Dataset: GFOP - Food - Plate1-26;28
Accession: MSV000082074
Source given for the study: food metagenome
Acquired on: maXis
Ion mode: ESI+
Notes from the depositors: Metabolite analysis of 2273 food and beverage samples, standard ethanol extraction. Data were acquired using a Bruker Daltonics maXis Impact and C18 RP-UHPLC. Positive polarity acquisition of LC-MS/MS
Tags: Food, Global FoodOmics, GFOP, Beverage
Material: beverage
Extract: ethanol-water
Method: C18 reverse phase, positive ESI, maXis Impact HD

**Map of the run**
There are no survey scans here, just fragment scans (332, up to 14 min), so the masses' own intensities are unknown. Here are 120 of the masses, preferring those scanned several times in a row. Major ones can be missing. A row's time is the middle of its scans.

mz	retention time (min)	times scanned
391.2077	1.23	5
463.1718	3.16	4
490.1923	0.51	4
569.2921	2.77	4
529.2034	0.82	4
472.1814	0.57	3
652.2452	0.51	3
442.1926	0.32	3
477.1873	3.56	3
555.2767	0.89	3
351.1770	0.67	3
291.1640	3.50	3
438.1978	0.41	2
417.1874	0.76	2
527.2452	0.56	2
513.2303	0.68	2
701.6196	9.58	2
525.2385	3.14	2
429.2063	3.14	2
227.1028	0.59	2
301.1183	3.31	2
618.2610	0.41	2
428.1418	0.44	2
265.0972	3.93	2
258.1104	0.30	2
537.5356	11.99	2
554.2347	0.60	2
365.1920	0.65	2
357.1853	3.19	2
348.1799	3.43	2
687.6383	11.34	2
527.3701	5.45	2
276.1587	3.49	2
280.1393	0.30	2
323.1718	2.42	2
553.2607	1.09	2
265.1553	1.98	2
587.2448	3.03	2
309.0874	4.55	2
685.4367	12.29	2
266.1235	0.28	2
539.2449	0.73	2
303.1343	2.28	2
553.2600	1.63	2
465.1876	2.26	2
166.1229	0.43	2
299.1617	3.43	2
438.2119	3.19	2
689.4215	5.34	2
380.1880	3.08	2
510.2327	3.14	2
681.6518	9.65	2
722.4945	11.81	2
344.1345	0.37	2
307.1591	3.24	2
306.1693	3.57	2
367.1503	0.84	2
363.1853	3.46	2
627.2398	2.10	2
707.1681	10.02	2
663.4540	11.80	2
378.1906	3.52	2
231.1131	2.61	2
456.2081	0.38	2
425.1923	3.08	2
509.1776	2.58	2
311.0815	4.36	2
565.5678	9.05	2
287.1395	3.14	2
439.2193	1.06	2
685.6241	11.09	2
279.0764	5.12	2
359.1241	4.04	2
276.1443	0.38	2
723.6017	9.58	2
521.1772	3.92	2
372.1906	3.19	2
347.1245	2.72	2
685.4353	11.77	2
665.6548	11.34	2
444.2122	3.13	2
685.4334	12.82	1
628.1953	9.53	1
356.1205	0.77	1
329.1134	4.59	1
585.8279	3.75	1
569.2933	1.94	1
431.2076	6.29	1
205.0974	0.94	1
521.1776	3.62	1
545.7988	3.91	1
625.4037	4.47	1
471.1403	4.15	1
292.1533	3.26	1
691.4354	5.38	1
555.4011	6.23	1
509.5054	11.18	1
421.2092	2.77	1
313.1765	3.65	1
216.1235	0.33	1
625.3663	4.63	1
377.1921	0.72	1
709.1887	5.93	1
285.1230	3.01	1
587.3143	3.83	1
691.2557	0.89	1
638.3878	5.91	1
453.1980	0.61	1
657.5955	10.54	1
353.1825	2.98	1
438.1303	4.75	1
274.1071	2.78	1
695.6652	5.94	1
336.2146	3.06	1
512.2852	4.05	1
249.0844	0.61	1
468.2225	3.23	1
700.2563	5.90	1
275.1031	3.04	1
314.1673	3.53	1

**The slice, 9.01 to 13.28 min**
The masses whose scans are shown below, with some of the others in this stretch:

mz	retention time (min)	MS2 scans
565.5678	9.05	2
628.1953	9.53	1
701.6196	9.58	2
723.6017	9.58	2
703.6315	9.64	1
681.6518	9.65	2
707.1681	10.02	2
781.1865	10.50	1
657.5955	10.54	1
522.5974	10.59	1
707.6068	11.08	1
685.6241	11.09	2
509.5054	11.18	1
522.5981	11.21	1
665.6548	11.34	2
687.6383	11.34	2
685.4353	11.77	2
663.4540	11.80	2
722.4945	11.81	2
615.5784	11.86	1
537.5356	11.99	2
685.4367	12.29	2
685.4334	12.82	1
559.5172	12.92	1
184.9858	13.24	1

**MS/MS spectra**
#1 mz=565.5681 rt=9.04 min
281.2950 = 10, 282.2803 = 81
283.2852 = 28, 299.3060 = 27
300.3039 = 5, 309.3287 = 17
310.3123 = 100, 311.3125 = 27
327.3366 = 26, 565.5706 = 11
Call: Composition C36H73N2O2+; not identified further.

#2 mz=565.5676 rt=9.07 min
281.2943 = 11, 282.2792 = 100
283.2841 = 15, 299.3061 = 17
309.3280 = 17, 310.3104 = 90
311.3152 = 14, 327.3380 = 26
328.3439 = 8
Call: [M+H]+ of C36H72N2O2; a weak lead is N-[2-(hexadecanoylamino)ethyl]octadecanamide, CCCCCCCCCCCCCCCCCC(=O)NCCNC(=O)CCCCCCCCCCCCCCC or something close to it. (p = 0.52).
Possible structures for C36H72N2O2 [M+H]+ (probability):
  0.43 N-[2-(hexadecanoylamino)ethyl]octadecanamide, CCCCCCCCCCCCCCCCCC(=O)NCCNC(=O)CCCCCCCCCCCCCCC
  0.57 something else
Peak assignments:
  282.2792 C18H36NO+
  299.3061 C18H39N2O+
  309.3280 C20H41N2+
  310.3104 C20H40NO+
  327.3380 C20H43N2O+

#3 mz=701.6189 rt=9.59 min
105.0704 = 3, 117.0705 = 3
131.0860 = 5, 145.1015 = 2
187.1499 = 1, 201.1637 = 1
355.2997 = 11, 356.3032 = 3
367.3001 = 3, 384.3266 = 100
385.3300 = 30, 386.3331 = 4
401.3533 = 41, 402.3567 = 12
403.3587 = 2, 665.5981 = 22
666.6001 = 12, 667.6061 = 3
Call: Ion formula probably C44H81N2O4+. (p = 0.67).
Possible structures for C44H80N2O4 [M+H]+ (probability):
  0.28 CCCCCCC(O)CCCCCCCCCCC(=O)NCc1cccc(CNC(=O)CCCCCCCCCCC(O)CCCCCC)c1
  0.17 CCCCCCC(O)CCCCCCCCCCC(=O)NCc1ccc(CNC(=O)CCCCCCCCCCC(O)CCCCCC)cc1
  0.03 CCCCCCCC(O)CCCCCCCCCC(=O)NCc1cccc(CNC(=O)CCCCCCCCCC(O)CCCCCCC)c1
  0.52 something else
Peak assignments:
  131.0860 C10H11+
  355.2997 C25H39O+
  384.3266 C26H42NO+
  401.3533 C26H45N2O+
  665.5981 C44H77N2O2+

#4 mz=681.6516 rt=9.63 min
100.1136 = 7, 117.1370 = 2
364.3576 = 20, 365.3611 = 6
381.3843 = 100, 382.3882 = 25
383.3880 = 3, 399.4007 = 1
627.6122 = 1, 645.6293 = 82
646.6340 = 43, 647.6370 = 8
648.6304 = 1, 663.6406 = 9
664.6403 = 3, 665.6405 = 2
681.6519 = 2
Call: [M+H]+ of C42H84N2O4; a weak lead is CCCCCCC(O)CCCCCCCCCCC(=O)NCCCCCCNC(=O)CCCCCCCCCCC(O)CCCCCC or something close to it. (p = 0.51). Likely class: Fatty Acyls.
Peak assignments:
  364.3576 C24H46NO+
  381.3843 C24H49N2O+
  645.6293 C42H81N2O2+
  663.6406 C42H83N2O3+
  681.6519 C42H85N2O4+ (precursor)

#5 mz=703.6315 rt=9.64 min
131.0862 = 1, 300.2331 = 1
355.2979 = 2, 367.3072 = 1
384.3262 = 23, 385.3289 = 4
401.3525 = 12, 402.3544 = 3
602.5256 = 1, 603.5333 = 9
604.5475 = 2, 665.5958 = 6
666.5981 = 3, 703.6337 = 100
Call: Comes out with scan 4, and the two masses fit one molecule, C42H84N2O4, as [M+H]+ there and [M+Na]+ here. So this ion is probably C42H84N2NaO4+.
Peak assignments:
  131.0862 C10H11+
  300.2331 C20H30NO+
  384.3262 C26H42NO+
  401.3525 C24H46N2NaO+
  603.5333 C37H72NaO4+
  703.6337 C42H84N2NaO4+ (precursor)

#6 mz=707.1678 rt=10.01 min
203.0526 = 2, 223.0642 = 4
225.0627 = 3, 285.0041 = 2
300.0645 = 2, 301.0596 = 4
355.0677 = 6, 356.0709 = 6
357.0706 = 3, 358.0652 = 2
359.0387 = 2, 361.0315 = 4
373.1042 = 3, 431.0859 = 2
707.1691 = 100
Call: Reads as siloxane background ion. This scan alone may not settle the call. (p = 0.93)

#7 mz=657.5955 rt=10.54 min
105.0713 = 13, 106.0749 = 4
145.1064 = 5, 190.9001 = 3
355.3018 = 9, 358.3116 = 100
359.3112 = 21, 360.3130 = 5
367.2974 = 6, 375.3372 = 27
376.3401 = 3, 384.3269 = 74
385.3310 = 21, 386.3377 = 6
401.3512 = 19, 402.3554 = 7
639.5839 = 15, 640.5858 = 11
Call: Ion formula probably C42H77N2O3+. (p = 0.61).
Peak assignments:
  358.3116 C24H40NO+
  367.2974 C21H39N2O3+
  375.3372 C24H43N2O+
  384.3269 C26H42NO+
  639.5839 C42H75N2O2+

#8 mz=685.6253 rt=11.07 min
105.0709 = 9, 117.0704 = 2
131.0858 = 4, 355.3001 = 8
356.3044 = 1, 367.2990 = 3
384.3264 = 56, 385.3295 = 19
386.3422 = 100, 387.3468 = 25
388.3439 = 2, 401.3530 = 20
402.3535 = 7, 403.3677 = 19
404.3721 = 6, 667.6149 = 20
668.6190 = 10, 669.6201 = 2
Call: Ion formula probably C44H81N2O3+. (p = 0.59).
Possible structures for C44H80N2O3 [M+H]+ (probability):
  0.26 CCCCCCCCCCCCCCCCCC(=O)NCc1cccc(CNC(=O)CCCCCCCCCCC(O)CCCCCC)c1
  0.74 something else
Peak assignments:
  105.0709 C8H9+
  355.3001 C25H39O+
  384.3264 C26H42NO+
  386.3422 C26H44NO+
  401.3530 C26H45N2O+
  667.6149 C44H79N2O2+

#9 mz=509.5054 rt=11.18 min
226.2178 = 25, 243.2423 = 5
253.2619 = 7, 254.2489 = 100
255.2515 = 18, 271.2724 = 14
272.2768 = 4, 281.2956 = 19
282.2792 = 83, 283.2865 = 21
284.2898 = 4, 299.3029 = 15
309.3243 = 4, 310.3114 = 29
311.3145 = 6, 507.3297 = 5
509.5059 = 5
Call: [M+H]+ of C32H64N2O2; a weak lead is N-[2-(tetradecanoylamino)ethyl]hexadecanamide, CCCCCCCCCCCCCCCC(=O)NCCNC(=O)CCCCCCCCCCCCC or something close to it. (p = 0.50).
Peak assignments:
  226.2178 C14H28NO+
  254.2489 C16H32NO+
  281.2956 C18H37N2+
  282.2792 C18H36NO+
  310.3114 C20H40NO+
  509.5059 C32H65N2O2+ (precursor)

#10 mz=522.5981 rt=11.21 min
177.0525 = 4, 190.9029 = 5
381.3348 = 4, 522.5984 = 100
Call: Ion formula probably C36H76N+. This scan alone may not settle the call.

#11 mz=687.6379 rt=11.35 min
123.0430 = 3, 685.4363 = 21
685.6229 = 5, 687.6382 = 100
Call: Composition C42H84N2NaO3+; not identified further. Another ion of the same compound would help confirm this.

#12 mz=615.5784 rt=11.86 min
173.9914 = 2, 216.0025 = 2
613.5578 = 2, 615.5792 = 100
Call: Ion formula probably C38H76N2NaO2+. Another ion of the same compound would help confirm this.

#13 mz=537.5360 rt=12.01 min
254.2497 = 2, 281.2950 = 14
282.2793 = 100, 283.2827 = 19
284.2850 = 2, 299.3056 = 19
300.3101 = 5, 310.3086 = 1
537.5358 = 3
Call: [M+H]+ of C34H68N2O2; a weak lead is N-[2-(hexadecanoylamino)ethyl]hexadecanamide, CCCCCCCCCCCCCCCC(=O)NCCNC(=O)CCCCCCCCCCCCCCC or something close to it. (p = 0.68). Likely class: Fatty Acyls.
Peak assignments:
  281.2950 C18H37N2+
  282.2793 C18H36NO+
  299.3056 C18H39N2O+
  537.5358 C34H69N2O2+ (precursor)

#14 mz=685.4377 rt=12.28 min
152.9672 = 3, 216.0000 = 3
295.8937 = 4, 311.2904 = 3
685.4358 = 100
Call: Reads as siloxane background ion. This scan alone may not settle the call. (p = 0.93)

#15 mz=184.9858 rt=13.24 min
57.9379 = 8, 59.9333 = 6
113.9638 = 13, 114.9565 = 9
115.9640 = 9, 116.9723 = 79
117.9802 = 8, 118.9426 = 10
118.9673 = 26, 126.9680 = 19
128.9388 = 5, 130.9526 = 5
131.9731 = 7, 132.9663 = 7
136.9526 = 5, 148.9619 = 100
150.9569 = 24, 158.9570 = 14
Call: Reads as inorganic or metal-containing ion. (p = 0.80)

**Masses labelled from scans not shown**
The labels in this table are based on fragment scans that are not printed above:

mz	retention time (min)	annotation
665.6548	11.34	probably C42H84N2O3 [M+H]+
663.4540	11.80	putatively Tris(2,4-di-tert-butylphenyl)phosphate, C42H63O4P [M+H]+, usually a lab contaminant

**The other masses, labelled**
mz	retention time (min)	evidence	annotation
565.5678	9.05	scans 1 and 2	tentatively N-[2-(hexadecanoylamino)ethyl]octadecanamide or an isomer, C36H72N2O2 [M+H]+, usually a lab contaminant
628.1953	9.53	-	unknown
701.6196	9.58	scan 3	tentatively C44H81N2O4+
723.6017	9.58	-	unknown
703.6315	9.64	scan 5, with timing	probably [M+Na]+ of the molecule that gives 681.6518 (C42H84N2O4), usually a lab contaminant
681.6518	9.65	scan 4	tentatively CCCCCCC(O)CCCCCCCCCCC(=O)NCCCCCCNC(=O)CCCCCCCCCCC(O)CCCCCC or an isomer, C42H84N2O4 [M+H]+, usually a lab contaminant
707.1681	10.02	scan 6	probably a siloxane background ion
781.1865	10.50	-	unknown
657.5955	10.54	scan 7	tentatively C42H77N2O3+
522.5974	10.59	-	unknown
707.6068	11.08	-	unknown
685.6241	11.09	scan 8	tentatively C44H81N2O3+
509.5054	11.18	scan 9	tentatively N-[2-(tetradecanoylamino)ethyl]hexadecanamide or an isomer, C32H64N2O2 [M+H]+, usually a lab contaminant
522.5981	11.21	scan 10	tentatively C36H76N+
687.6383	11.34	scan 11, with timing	probably [M+Na]+ of the molecule that gives 665.6548 (C42H84N2O3)
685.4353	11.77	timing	probably [M+Na]+ of the molecule that gives 663.4540 (putatively Tris(2,4-di-tert-butylphenyl)phosphate), usually a lab contaminant
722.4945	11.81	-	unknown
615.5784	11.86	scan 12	tentatively C38H76N2NaO2+
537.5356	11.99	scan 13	tentatively N-[2-(hexadecanoylamino)ethyl]hexadecanamide or an isomer, C34H68N2O2 [M+H]+, usually a lab contaminant
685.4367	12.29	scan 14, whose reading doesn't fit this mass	unknown
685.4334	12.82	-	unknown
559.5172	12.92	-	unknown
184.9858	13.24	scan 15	probably an inorganic or metal-containing ion

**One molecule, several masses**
- At 9.65 min, 2 masses probably come from one molecule, tentatively CCCCCCC(O)CCCCCCCCCCC(=O)NCCCCCCNC(=O)CCCCCCCCCCC(O)CCCCCC or an isomer (C42H84N2O4), usually a lab contaminant: 681.6518 [M+H]+ and 703.6315 [M+Na]+.
- At 11.34 min, 2 masses probably come from one molecule, C42H84N2O3: 665.6548 [M+H]+ and 687.6383 [M+Na]+.
- At 11.80 min, 2 masses probably come from one molecule, putatively Tris(2,4-di-tert-butylphenyl)phosphate (C42H63O4P), usually a lab contaminant: 663.4540 [M+H]+ and 685.4353 [M+Na]+.